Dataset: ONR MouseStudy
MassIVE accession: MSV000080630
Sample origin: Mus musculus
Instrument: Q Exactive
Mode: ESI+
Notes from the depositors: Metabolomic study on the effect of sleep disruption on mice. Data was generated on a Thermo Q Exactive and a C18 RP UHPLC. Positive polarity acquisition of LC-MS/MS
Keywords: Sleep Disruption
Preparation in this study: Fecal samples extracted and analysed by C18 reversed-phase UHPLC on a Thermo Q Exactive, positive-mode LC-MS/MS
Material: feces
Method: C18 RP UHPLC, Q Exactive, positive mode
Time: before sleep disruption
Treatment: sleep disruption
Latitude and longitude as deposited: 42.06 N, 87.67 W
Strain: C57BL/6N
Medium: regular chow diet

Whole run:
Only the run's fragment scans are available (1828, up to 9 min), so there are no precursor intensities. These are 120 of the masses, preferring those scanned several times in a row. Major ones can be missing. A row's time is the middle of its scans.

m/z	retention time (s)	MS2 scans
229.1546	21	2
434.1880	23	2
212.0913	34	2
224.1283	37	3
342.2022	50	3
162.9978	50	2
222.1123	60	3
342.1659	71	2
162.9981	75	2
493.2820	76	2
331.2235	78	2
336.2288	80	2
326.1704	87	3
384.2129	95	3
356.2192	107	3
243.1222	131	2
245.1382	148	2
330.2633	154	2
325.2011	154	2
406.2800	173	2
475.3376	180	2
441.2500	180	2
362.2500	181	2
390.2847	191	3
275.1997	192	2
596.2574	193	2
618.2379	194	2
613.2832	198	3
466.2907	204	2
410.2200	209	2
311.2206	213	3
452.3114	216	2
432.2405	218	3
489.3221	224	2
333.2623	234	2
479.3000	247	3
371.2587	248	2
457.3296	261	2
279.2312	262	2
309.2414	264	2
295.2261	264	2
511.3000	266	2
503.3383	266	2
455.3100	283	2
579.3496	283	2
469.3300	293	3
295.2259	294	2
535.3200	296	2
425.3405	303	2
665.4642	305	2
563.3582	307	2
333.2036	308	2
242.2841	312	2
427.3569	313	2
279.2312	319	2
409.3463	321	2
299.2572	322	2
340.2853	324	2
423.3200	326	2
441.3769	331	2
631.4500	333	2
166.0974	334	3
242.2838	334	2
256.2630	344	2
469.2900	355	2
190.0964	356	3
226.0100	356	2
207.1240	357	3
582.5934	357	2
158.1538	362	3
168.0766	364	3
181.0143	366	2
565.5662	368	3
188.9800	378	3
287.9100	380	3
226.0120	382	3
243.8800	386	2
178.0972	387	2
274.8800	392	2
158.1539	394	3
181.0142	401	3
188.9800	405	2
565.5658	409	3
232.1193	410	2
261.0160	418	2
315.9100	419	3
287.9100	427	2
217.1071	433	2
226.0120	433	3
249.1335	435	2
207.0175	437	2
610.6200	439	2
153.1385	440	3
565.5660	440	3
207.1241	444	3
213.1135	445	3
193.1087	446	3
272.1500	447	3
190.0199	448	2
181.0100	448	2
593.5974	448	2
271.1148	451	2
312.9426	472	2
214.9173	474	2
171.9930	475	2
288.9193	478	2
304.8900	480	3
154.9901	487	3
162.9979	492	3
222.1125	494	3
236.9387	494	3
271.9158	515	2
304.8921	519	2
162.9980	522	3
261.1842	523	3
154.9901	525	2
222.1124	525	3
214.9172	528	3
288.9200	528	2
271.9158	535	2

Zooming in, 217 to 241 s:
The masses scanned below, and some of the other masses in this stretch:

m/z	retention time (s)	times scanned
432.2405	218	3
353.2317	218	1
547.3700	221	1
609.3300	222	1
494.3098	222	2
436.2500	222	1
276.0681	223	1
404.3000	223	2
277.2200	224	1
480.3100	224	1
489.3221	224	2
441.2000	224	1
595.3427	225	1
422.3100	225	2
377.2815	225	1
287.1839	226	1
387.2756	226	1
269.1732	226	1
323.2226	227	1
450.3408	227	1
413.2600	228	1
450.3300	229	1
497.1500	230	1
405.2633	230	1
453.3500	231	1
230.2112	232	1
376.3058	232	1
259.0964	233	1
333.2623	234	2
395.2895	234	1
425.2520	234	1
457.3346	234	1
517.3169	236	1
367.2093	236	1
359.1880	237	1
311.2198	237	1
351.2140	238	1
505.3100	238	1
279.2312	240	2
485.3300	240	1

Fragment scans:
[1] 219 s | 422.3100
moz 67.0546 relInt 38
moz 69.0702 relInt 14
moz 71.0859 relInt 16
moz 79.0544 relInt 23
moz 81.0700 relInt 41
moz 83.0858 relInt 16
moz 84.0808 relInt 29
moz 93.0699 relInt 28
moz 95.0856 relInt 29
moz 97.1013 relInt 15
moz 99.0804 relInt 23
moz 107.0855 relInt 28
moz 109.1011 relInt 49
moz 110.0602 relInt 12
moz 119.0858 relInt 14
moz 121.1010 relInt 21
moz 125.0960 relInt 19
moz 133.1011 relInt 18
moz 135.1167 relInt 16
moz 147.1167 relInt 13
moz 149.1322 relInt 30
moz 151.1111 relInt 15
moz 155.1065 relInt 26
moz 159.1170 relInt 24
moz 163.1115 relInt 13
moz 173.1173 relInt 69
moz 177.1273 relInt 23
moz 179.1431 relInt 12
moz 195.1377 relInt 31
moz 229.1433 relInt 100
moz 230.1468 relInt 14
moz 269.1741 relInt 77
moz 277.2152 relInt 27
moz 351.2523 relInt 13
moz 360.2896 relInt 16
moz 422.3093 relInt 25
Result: Composition C21H44NO7+; not identified further. Estimated probability 0.97. Class: Fatty Acyls.
Annotated peaks: m/z 67.0546 C5H7+ | m/z 69.0702 C5H9+ | m/z 71.0859 C5H11+ | m/z 79.0544 C6H7+ | m/z 81.0700 C6H9+ | m/z 83.0858 C6H11+ | m/z 93.0699 C7H9+ | m/z 95.0856 C7H11+ | m/z 97.1013 C7H13+ | m/z 99.0804 C6H11O+ | m/z 107.0855 C8H11+ | m/z 109.1011 C8H13+ | m/z 119.0858 C9H11+ | m/z 125.0960 C8H13O+ | m/z 135.1167 C10H15+ | m/z 147.1167 C11H15+ | m/z 149.1322 C11H17+ | m/z 151.1111 C10H15O+ | m/z 155.1065 C9H15O2+ | m/z 159.1170 C12H15+ | m/z 163.1115 C11H15O+ | m/z 173.1173 C9H17O3+ | m/z 177.1273 C12H17O+ | m/z 179.1431 C12H19O+ | m/z 195.1377 C12H19O2+ | m/z 229.1433 C12H21O4+ | m/z 277.2152 C18H29O2+ | m/z 351.2523 C21H35O4+ | m/z 422.3093 C21H44NO7+ precursor

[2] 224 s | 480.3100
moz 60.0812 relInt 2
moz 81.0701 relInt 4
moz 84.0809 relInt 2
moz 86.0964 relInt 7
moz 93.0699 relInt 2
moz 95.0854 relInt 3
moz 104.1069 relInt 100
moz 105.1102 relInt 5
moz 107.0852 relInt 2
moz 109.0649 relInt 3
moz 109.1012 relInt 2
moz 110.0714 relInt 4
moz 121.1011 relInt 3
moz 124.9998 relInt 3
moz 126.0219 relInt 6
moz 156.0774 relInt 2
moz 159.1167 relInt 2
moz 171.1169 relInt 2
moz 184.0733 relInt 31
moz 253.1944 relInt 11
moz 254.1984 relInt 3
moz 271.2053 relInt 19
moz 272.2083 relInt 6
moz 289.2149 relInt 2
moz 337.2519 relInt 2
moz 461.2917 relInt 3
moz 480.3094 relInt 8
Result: Level 3: LPC 15:1 | C23H46NO7P | [M+H]+.
Annotated peaks: m/z 86.0964 C5H12N+ | m/z 104.1069 C5H14NO+ | m/z 184.0733 C5H15NO4P+ | m/z 253.1944 C19H25+ | m/z 480.3094 C23H47NO7P+ precursor

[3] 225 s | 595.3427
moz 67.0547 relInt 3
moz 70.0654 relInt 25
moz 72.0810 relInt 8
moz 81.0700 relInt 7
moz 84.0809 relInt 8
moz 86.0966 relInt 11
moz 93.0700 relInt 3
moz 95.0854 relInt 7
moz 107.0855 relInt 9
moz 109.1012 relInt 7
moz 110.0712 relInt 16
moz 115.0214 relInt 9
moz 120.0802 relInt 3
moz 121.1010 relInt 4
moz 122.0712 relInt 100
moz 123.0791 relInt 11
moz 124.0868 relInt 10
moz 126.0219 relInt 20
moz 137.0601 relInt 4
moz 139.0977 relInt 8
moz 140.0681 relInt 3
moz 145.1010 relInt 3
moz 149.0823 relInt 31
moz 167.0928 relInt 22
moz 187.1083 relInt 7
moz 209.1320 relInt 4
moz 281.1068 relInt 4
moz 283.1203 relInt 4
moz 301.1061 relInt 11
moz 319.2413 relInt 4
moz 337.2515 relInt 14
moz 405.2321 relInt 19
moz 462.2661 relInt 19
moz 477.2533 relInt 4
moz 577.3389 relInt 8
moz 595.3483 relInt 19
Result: By mass alone: 109.1012 C8H13+, 107.0855 C8H11+, 95.0854 C7H11+, 86.0966 C5H12N+, 84.0809 C5H10N+, 81.0700 C6H9+, 72.0810 C4H10N+, 70.0654 C4H8N+. Often a marker: 70.0654 (proline immonium); isomers are possible. Formula: undetermined. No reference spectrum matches.

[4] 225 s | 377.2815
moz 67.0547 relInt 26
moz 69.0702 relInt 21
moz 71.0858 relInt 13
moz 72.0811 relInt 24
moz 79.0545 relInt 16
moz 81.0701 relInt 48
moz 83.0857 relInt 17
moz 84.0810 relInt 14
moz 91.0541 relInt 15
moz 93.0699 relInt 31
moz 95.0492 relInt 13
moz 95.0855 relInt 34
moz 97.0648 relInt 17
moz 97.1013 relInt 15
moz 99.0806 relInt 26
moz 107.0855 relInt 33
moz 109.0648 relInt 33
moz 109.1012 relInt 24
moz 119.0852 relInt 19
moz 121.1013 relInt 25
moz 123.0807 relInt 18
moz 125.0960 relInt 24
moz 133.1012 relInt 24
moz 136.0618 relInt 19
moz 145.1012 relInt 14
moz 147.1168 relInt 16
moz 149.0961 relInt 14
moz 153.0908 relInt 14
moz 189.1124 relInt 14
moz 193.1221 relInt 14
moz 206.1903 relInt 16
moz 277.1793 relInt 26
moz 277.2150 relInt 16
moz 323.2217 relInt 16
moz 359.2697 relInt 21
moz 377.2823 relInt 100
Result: By mass alone: 147.1168 C11H15+, 145.1012 C11H13+, 119.0852 C9H11+, 109.1012 C8H13+, 107.0855 C8H11+, 97.1013 C7H13+, 95.0855 C7H11+, 93.0699 C7H9+, 91.0541 C7H7+, 84.0810 C5H10N+, 83.0857 C6H11+, 81.0701 C6H9+, 79.0545 C6H7+, 72.0811 C4H10N+, 71.0858 C5H11+, 69.0702 C5H9+, 67.0547 C5H7+. Often a marker: 91.0541 (benzyl or tropylium), 84.0810 (lysine or pipecolate immonium); isomers are possible. Candidate ion formulas, none certain: C22H37N2O3+ 0.38. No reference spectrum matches.

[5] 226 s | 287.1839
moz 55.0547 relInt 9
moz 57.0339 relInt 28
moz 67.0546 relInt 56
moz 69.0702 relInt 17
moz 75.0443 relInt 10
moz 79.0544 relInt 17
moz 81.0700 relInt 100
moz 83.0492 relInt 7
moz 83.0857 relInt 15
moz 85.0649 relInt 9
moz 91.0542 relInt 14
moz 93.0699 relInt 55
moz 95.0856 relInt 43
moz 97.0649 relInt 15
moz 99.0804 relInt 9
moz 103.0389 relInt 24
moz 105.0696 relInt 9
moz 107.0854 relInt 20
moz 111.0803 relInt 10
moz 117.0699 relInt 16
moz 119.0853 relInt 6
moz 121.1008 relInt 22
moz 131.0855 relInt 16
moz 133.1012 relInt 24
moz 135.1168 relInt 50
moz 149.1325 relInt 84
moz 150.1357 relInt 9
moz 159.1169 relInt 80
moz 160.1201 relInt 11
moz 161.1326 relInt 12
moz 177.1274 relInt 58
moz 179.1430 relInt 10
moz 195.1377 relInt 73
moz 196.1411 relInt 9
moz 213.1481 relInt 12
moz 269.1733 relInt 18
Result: Level 3: related to the [M+H]+ ion of Dodecanedioic acid, O=C(O)CCCCCCCCCCC(=O)O, with +C3H4O (+56.0262 Da). Likely C15H26O5, observed as [M+H]+. The link is tentative.
Annotated peaks: m/z 55.0547 C4H7+ | m/z 57.0339 C3H5O+ | m/z 67.0546 C5H7+ | m/z 69.0702 C5H9+ | m/z 79.0544 C6H7+ | m/z 81.0700 C6H9+ | m/z 83.0492 C5H7O+ | m/z 83.0857 C6H11+ | m/z 85.0649 C5H9O+ | m/z 91.0542 C7H7+ | m/z 93.0699 C7H9+ (C8H18O5 lost) | m/z 95.0856 C7H11+ (C8H16O5 lost) | m/z 97.0649 C6H9O+ (C9H18O4 lost) | m/z 99.0804 C6H11O+ (C9H16O4 lost) | m/z 107.0854 C8H11+ (C7H16O5 lost) | m/z 111.0803 C7H11O+ (C8H16O4 lost) | m/z 117.0699 C9H9+ | m/z 131.0855 C10H11+ | m/z 135.1168 C10H15+ (C5H12O5 lost) | m/z 149.1325 C11H17+ (C4H10O5 lost) | m/z 159.1169 C12H15+ | m/z 177.1274 C12H17O+ | m/z 179.1430 C12H19O+ (C3H8O4 lost) | m/z 195.1377 C12H19O2+ (C3H8O3 lost) | m/z 213.1481 C12H21O3+ (C3H6O2 lost) | m/z 269.1733 C15H25O4+ (H2O lost)

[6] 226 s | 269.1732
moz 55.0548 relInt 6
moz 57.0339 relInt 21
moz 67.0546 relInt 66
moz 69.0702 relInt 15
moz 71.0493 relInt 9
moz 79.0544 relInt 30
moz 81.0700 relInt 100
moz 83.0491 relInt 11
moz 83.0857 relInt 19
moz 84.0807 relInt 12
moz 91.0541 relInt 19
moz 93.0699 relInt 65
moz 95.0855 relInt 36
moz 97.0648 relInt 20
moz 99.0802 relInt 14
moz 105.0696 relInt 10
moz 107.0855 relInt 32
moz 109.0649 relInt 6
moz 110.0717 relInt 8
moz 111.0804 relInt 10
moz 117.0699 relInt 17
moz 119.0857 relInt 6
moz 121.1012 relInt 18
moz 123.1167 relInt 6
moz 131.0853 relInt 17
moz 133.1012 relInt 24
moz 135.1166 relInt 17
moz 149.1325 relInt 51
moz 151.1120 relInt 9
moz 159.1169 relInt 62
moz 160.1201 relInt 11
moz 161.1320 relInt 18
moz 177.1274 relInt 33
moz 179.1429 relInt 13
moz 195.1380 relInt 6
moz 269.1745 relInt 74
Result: Elutes with scan 5, and together they fit one molecule, C15H26O5, as [M+H]+ there and [M+H-H2O]+ here. Going by this scan only: By mass alone: 161.1320 C12H17+, 151.1120 C10H15O+, 149.1325 C11H17+, 135.1166 C10H15+, 123.1167 C9H15+, 119.0857 C9H11+, 107.0855 C8H11+, 105.0696 C8H9+, 95.0855 C7H11+, 93.0699 C7H9+, 91.0541 C7H7+, 84.0807 C5H10N+, 83.0857 C6H11+, 81.0700 C6H9+, 79.0544 C6H7+, 69.0702 C5H9+, 67.0546 C5H7+, 57.0339 C3H5O+, 55.0548 C4H7+. Often a marker: 91.0541 (benzyl or tropylium); isomers are possible. Formula: undetermined. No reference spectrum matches.

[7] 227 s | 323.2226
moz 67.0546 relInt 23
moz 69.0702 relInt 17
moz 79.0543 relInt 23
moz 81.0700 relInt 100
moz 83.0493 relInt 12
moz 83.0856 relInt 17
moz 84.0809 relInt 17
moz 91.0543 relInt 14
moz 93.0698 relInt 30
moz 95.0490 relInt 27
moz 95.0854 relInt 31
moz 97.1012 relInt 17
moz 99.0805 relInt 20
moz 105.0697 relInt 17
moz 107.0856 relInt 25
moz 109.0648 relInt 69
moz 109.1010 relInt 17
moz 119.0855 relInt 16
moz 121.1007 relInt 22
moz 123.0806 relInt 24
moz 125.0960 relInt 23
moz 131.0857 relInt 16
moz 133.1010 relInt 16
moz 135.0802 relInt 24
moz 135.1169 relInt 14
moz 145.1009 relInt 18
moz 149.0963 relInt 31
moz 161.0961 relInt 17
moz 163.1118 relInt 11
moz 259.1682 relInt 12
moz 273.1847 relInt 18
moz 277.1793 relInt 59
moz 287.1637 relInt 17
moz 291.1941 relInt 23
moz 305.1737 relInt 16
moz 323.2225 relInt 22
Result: By mass alone: 149.0963 C10H13O+, 145.1009 C11H13+, 135.1169 C10H15+, 131.0857 C10H11+, 119.0855 C9H11+, 109.1010 C8H13+, 107.0856 C8H11+, 105.0697 C8H9+, 97.1012 C7H13+, 95.0854 C7H11+, 93.0698 C7H9+, 91.0543 C7H7+, 84.0809 C5H10N+, 83.0856 C6H11+, 81.0700 C6H9+, 79.0543 C6H7+, 69.0702 C5H9+, 67.0546 C5H7+. Often a marker: 84.0809 (lysine or pipecolate immonium); isomers are possible. Formula: undetermined. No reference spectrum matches.

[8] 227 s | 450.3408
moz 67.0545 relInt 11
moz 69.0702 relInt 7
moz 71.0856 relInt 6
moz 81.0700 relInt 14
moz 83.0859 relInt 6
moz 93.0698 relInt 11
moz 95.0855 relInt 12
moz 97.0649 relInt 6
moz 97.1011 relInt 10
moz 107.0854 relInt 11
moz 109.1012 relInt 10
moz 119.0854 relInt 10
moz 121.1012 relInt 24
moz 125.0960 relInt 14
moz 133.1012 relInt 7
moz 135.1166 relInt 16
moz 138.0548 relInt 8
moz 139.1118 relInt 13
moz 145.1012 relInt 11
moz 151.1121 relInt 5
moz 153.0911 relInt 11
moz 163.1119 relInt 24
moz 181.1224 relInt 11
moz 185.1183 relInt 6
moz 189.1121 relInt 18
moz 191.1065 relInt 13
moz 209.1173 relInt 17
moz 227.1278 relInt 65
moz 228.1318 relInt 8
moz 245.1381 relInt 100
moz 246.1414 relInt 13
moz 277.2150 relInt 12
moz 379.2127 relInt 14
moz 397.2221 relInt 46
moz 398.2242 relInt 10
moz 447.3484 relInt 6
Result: By mass alone: 151.1121 C10H15O+, 145.1012 C11H13+, 135.1166 C10H15+, 119.0854 C9H11+, 109.1012 C8H13+, 107.0854 C8H11+, 97.1011 C7H13+, 95.0855 C7H11+, 93.0698 C7H9+, 83.0859 C6H11+, 81.0700 C6H9+, 71.0856 C5H11+, 69.0702 C5H9+, 67.0545 C5H7+. Formula: undetermined. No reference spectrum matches.

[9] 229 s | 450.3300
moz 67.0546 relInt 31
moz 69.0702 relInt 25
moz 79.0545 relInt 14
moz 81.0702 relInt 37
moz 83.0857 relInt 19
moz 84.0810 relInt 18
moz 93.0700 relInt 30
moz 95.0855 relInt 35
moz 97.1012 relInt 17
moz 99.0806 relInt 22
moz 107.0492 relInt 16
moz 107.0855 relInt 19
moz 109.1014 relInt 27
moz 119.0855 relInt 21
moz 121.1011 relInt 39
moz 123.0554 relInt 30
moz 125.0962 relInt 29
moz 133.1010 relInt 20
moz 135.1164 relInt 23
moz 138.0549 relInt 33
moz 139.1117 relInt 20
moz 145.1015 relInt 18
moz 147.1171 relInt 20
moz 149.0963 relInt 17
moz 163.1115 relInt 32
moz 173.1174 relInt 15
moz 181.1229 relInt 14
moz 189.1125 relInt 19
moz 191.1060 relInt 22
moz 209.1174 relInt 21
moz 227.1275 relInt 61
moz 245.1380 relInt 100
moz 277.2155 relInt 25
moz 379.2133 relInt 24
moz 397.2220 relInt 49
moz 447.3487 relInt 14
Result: By mass alone: 147.1171 C11H15+, 145.1015 C11H13+, 135.1164 C10H15+, 119.0855 C9H11+, 109.1014 C8H13+, 107.0855 C8H11+, 97.1012 C7H13+, 95.0855 C7H11+, 93.0700 C7H9+, 84.0810 C5H10N+, 83.0857 C6H11+, 81.0702 C6H9+, 79.0545 C6H7+, 69.0702 C5H9+, 67.0546 C5H7+. Often a marker: 84.0810 (lysine or pipecolate immonium); isomers are possible. Formula: undetermined. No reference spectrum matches.

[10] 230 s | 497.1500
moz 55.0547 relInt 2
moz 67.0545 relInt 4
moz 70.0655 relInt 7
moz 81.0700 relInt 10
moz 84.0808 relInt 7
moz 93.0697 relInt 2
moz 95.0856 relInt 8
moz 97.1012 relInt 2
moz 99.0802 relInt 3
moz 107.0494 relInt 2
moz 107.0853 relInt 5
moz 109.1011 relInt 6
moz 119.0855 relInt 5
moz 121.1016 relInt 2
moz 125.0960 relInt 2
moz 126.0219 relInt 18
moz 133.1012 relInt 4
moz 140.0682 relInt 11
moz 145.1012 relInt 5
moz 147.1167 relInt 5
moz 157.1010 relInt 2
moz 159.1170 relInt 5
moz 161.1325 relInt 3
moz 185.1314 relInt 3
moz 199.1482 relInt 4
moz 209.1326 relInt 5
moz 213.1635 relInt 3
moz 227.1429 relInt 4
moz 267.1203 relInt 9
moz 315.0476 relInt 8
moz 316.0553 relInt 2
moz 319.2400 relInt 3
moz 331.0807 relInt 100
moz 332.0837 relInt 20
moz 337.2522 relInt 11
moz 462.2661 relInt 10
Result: By mass alone: 159.1170 C12H15+, 147.1167 C11H15+, 109.1011 C8H13+, 107.0853 C8H11+, 95.0856 C7H11+, 84.0808 C5H10N+, 81.0700 C6H9+, 70.0655 C4H8N+. Formula: undetermined. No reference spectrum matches.

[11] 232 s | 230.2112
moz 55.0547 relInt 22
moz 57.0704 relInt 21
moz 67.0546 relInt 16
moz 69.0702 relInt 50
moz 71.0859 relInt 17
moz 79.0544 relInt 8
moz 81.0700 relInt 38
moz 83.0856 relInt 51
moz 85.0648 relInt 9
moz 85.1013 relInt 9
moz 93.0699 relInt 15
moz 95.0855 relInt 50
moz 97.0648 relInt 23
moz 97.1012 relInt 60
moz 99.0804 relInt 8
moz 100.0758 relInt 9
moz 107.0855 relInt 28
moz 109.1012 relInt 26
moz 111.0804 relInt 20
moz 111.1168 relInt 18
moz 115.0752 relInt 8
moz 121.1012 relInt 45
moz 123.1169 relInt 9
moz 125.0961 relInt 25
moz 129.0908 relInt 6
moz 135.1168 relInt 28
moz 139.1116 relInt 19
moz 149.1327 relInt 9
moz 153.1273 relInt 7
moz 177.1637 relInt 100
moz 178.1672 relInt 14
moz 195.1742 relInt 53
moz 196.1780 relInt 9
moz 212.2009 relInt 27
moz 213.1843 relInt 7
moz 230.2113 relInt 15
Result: Composition C13H28NO2+; not identified further. Estimated probability 0.99. Class: Fatty Acyls.
Annotated peaks: m/z 55.0547 C4H7+ (C9H21NO2 lost) | m/z 57.0704 C4H9+ (C9H19NO2 lost) | m/z 67.0546 C5H7+ | m/z 69.0702 C5H9+ (C8H19NO2 lost) | m/z 71.0859 C5H11+ (C8H17NO2 lost) | m/z 79.0544 C6H7+ | m/z 81.0700 C6H9+ | m/z 83.0856 C6H11+ (C7H17NO2 lost) | m/z 85.0648 C5H9O+ (C8H19NO lost) | m/z 85.1013 C6H13+ (C7H15NO2 lost) | m/z 93.0699 C7H9+ | m/z 95.0855 C7H11+ | m/z 97.0648 C6H9O+ | m/z 97.1012 C7H13+ (C6H15NO2 lost) | m/z 99.0804 C6H11O+ (C7H17NO lost) | m/z 100.0758 C5H10NO+ (C8H18O lost) | m/z 107.0855 C8H11+ | m/z 109.1012 C8H13+ | m/z 111.0804 C7H11O+ | m/z 111.1168 C8H15+ (C5H13NO2 lost) | m/z 115.0752 C6H11O2+ (C7H17N lost) | m/z 123.1169 C9H15+ | m/z 125.0961 C8H13O+ | m/z 129.0908 C7H13O2+ (C6H15N lost) | m/z 135.1168 C10H15+ | m/z 149.1327 C11H17+ | m/z 153.1273 C10H17O+ | m/z 177.1637 C13H21+ (2 H2O + NH3 lost) | m/z 195.1742 C13H23O+ (H2O + NH3 lost) | m/z 212.2009 C13H26NO+ (H2O lost) | m/z 213.1843 C13H25O2+ (NH3 lost) | m/z 230.2113 C13H28NO2+ precursor

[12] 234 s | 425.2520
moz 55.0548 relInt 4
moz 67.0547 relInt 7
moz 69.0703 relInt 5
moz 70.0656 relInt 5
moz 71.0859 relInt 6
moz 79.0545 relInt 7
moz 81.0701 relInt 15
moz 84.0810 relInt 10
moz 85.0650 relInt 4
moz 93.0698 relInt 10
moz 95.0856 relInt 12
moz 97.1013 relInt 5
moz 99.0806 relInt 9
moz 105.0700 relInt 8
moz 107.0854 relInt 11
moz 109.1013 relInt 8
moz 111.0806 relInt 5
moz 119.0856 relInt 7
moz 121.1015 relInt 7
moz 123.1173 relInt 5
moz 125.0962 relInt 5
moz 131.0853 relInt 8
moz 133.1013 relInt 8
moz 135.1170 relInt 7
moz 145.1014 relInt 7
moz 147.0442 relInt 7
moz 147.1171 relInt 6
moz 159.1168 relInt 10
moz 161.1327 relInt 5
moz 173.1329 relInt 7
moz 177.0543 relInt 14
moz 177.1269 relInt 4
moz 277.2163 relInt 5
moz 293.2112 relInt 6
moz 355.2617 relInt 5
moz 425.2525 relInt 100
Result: Mass differences fit C5H8O4 to 293.2112. By mass alone: 173.1329 C13H17+, 161.1327 C12H17+, 159.1168 C12H15+, 147.1171 C11H15+, 145.1014 C11H13+, 135.1170 C10H15+, 131.0853 C10H11+, 123.1173 C9H15+, 119.0856 C9H11+, 109.1013 C8H13+, 107.0854 C8H11+, 105.0700 C8H9+, 97.1013 C7H13+, 95.0856 C7H11+, 93.0698 C7H9+, 84.0810 C5H10N+, 81.0701 C6H9+, 79.0545 C6H7+, 71.0859 C5H11+, 70.0656 C4H8N+, 69.0703 C5H9+, 67.0547 C5H7+, 55.0548 C4H7+. Often a marker: 84.0810 (lysine or pipecolate immonium), 70.0656 (proline immonium); isomers are possible. Formula: undetermined. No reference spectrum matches.

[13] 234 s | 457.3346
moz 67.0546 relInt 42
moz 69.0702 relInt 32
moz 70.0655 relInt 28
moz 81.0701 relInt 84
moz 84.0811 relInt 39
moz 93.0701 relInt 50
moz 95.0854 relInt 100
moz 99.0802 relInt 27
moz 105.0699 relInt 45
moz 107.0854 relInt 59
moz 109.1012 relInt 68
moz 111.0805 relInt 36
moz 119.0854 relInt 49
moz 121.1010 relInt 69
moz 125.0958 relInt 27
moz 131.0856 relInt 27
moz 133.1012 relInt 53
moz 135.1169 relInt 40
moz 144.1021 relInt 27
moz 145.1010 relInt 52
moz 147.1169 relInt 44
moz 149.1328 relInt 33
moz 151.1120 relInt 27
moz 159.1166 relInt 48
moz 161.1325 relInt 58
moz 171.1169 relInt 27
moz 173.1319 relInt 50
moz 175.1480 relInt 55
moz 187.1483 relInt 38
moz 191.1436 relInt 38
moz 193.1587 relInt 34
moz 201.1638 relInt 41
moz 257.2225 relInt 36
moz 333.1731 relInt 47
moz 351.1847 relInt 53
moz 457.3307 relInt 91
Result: By mass alone: 173.1319 C13H17+, 171.1169 C13H15+, 161.1325 C12H17+, 159.1166 C12H15+, 151.1120 C10H15O+, 149.1328 C11H17+, 147.1169 C11H15+, 145.1010 C11H13+, 144.1021 C7H14NO2+, 135.1169 C10H15+, 131.0856 C10H11+, 119.0854 C9H11+, 109.1012 C8H13+, 107.0854 C8H11+, 105.0699 C8H9+, 95.0854 C7H11+, 93.0701 C7H9+, 84.0811 C5H10N+, 81.0701 C6H9+, 70.0655 C4H8N+, 69.0702 C5H9+, 67.0546 C5H7+. Often a marker: 84.0811 (lysine or pipecolate immonium), 70.0655 (proline immonium); isomers are possible. Formula: undetermined. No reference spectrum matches.

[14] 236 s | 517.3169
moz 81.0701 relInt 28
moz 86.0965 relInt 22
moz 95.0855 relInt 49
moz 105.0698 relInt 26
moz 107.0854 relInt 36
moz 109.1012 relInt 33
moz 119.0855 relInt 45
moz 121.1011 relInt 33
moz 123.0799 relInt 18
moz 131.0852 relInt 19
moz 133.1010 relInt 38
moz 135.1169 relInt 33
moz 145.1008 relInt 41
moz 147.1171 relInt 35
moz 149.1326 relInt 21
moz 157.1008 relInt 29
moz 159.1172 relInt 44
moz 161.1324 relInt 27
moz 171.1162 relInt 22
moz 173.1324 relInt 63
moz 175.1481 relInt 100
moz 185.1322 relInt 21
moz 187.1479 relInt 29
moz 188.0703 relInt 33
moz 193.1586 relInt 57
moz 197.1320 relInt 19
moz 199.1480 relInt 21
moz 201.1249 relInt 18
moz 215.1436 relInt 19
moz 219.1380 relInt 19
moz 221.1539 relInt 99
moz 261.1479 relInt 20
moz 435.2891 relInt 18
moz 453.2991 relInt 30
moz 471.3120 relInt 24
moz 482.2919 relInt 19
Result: Mass differences fit CH2O2 to 471.3120, CH2O2 + H2O to 453.2991. By mass alone: 173.1324 C13H17+, 171.1162 C13H15+, 161.1324 C12H17+, 159.1172 C12H15+, 157.1008 C12H13+, 149.1326 C11H17+, 147.1171 C11H15+, 145.1008 C11H13+, 135.1169 C10H15+, 131.0852 C10H11+, 119.0855 C9H11+, 109.1012 C8H13+, 107.0854 C8H11+, 105.0698 C8H9+, 95.0855 C7H11+, 86.0965 C5H12N+, 81.0701 C6H9+. Often a marker: 86.0965 (leucine or isoleucine immonium); isomers are possible. Candidate ion formulas, none certain: C31H41N4O3+ 0.09; C29H46N2O4P+ 0.09. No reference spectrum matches.

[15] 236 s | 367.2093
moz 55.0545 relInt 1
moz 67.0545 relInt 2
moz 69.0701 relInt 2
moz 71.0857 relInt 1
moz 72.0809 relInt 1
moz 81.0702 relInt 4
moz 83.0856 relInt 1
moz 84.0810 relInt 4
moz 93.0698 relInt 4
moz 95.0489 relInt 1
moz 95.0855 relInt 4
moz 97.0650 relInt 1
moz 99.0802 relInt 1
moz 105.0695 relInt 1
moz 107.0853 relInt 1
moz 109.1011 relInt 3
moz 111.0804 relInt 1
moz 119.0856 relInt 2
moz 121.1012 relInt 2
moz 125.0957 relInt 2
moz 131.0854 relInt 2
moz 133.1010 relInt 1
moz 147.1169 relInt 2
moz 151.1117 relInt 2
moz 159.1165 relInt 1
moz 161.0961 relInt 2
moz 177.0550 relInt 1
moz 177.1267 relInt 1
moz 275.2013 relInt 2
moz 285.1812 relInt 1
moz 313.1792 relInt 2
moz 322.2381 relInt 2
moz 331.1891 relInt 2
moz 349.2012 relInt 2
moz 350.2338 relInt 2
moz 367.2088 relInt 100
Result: Mass differences fit 2 H2O to 331.1891, 3 H2O to 313.1792. By mass alone: 159.1165 C12H15+, 147.1169 C11H15+, 131.0854 C10H11+, 119.0856 C9H11+, 109.1011 C8H13+, 107.0853 C8H11+, 105.0695 C8H9+, 95.0855 C7H11+, 93.0698 C7H9+, 84.0810 C5H10N+, 83.0856 C6H11+, 81.0702 C6H9+, 72.0809 C4H10N+, 71.0857 C5H11+, 69.0701 C5H9+, 67.0545 C5H7+, 55.0545 C4H7+. Often a marker: 84.0810 (lysine or pipecolate immonium); isomers are possible. Formula: undetermined. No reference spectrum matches.

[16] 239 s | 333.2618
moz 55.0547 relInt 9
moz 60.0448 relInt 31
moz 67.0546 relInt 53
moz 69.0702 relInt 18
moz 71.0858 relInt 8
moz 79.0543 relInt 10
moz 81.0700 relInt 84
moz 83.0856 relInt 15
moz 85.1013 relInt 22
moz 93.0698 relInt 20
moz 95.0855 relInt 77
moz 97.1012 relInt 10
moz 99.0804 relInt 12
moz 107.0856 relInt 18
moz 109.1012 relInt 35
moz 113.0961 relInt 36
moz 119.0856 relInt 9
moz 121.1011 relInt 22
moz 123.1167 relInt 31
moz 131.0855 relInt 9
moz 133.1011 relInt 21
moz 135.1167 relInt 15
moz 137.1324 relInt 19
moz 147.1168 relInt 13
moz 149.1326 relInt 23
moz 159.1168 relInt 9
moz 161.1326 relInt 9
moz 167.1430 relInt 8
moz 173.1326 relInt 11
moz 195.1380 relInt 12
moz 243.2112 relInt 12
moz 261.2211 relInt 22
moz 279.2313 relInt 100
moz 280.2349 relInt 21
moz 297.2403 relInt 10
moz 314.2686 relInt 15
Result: Likely formula C18H36O5 ([M+H]+, ion C18H37O5+). Estimated probability 0.98. Class: Fatty Acyls.
Annotated peaks: m/z 55.0547 C4H7+ | m/z 67.0546 C5H7+ | m/z 69.0702 C5H9+ | m/z 71.0858 C5H11+ | m/z 79.0543 C6H7+ | m/z 81.0700 C6H9+ | m/z 83.0856 C6H11+ | m/z 85.1013 C6H13+ | m/z 93.0698 C7H9+ | m/z 95.0855 C7H11+ | m/z 97.1012 C7H13+ | m/z 99.0804 C6H11O+ | m/z 107.0856 C8H11+ | m/z 109.1012 C8H13+ | m/z 113.0961 C7H13O+ | m/z 119.0856 C9H11+ | m/z 123.1167 C9H15+ | m/z 131.0855 C10H11+ | m/z 135.1167 C10H15+ | m/z 137.1324 C10H17+ | m/z 147.1168 C11H15+ | m/z 149.1326 C11H17+ | m/z 159.1168 C12H15+ | m/z 161.1326 C12H17+ | m/z 167.1430 C11H19O+ | m/z 173.1326 C13H17+ | m/z 243.2112 C18H27+ | m/z 261.2211 C18H29O+ | m/z 279.2313 C18H31O2+ (3 H2O lost)
Possible structures for C18H36O5 [M+H]+ (probability): CCCCCC(O)C(O)CC(O)CCCCCCCCC(=O)O (in silico) 0.05 | 9,10,13-trihydroxystearic acid, CCCCCC(O)CCC(O)C(O)CCCCCCCC(=O)O 0.04 | 9,12,13-trihydroxyoctadecanoic acid, CCCCCC(O)C(O)CCC(O)CCCCCCCC(=O)O (in silico) 0.03 | something else 0.88

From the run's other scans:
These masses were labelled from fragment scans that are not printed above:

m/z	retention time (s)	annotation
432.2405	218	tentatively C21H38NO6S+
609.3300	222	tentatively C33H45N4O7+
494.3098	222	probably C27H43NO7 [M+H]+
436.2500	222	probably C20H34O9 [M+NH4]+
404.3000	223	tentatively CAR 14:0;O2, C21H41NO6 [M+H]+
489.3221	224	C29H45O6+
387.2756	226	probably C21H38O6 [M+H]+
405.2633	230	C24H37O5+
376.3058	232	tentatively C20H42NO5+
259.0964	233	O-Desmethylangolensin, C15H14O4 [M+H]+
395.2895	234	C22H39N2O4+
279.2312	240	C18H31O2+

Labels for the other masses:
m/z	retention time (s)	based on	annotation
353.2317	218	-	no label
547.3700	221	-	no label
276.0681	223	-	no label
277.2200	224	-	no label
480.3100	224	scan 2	LPC 15:1, C23H46NO7P [M+H]+
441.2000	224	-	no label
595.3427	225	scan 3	no label
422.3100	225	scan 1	C21H44NO7+
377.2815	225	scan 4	no label
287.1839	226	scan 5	probably C15H26O5 [M+H]+
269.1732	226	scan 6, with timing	probably [M+H-H2O]+ of the molecule that gives 287.1839 (C15H26O5)
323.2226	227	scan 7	no label
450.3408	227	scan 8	no label
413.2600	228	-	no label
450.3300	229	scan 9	no label
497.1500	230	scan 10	no label
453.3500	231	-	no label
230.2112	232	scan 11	C13H28NO2+
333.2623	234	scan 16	probably C18H36O5 [M+H]+
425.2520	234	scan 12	no label
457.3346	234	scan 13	no label
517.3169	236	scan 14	no label
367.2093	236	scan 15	no label
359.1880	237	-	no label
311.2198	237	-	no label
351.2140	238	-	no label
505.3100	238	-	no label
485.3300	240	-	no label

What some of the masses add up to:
- At 226 s, 2 masses probably come from one molecule, C15H26O5: 287.1839 [M+H]+ and 269.1732 [M+H-H2O]+.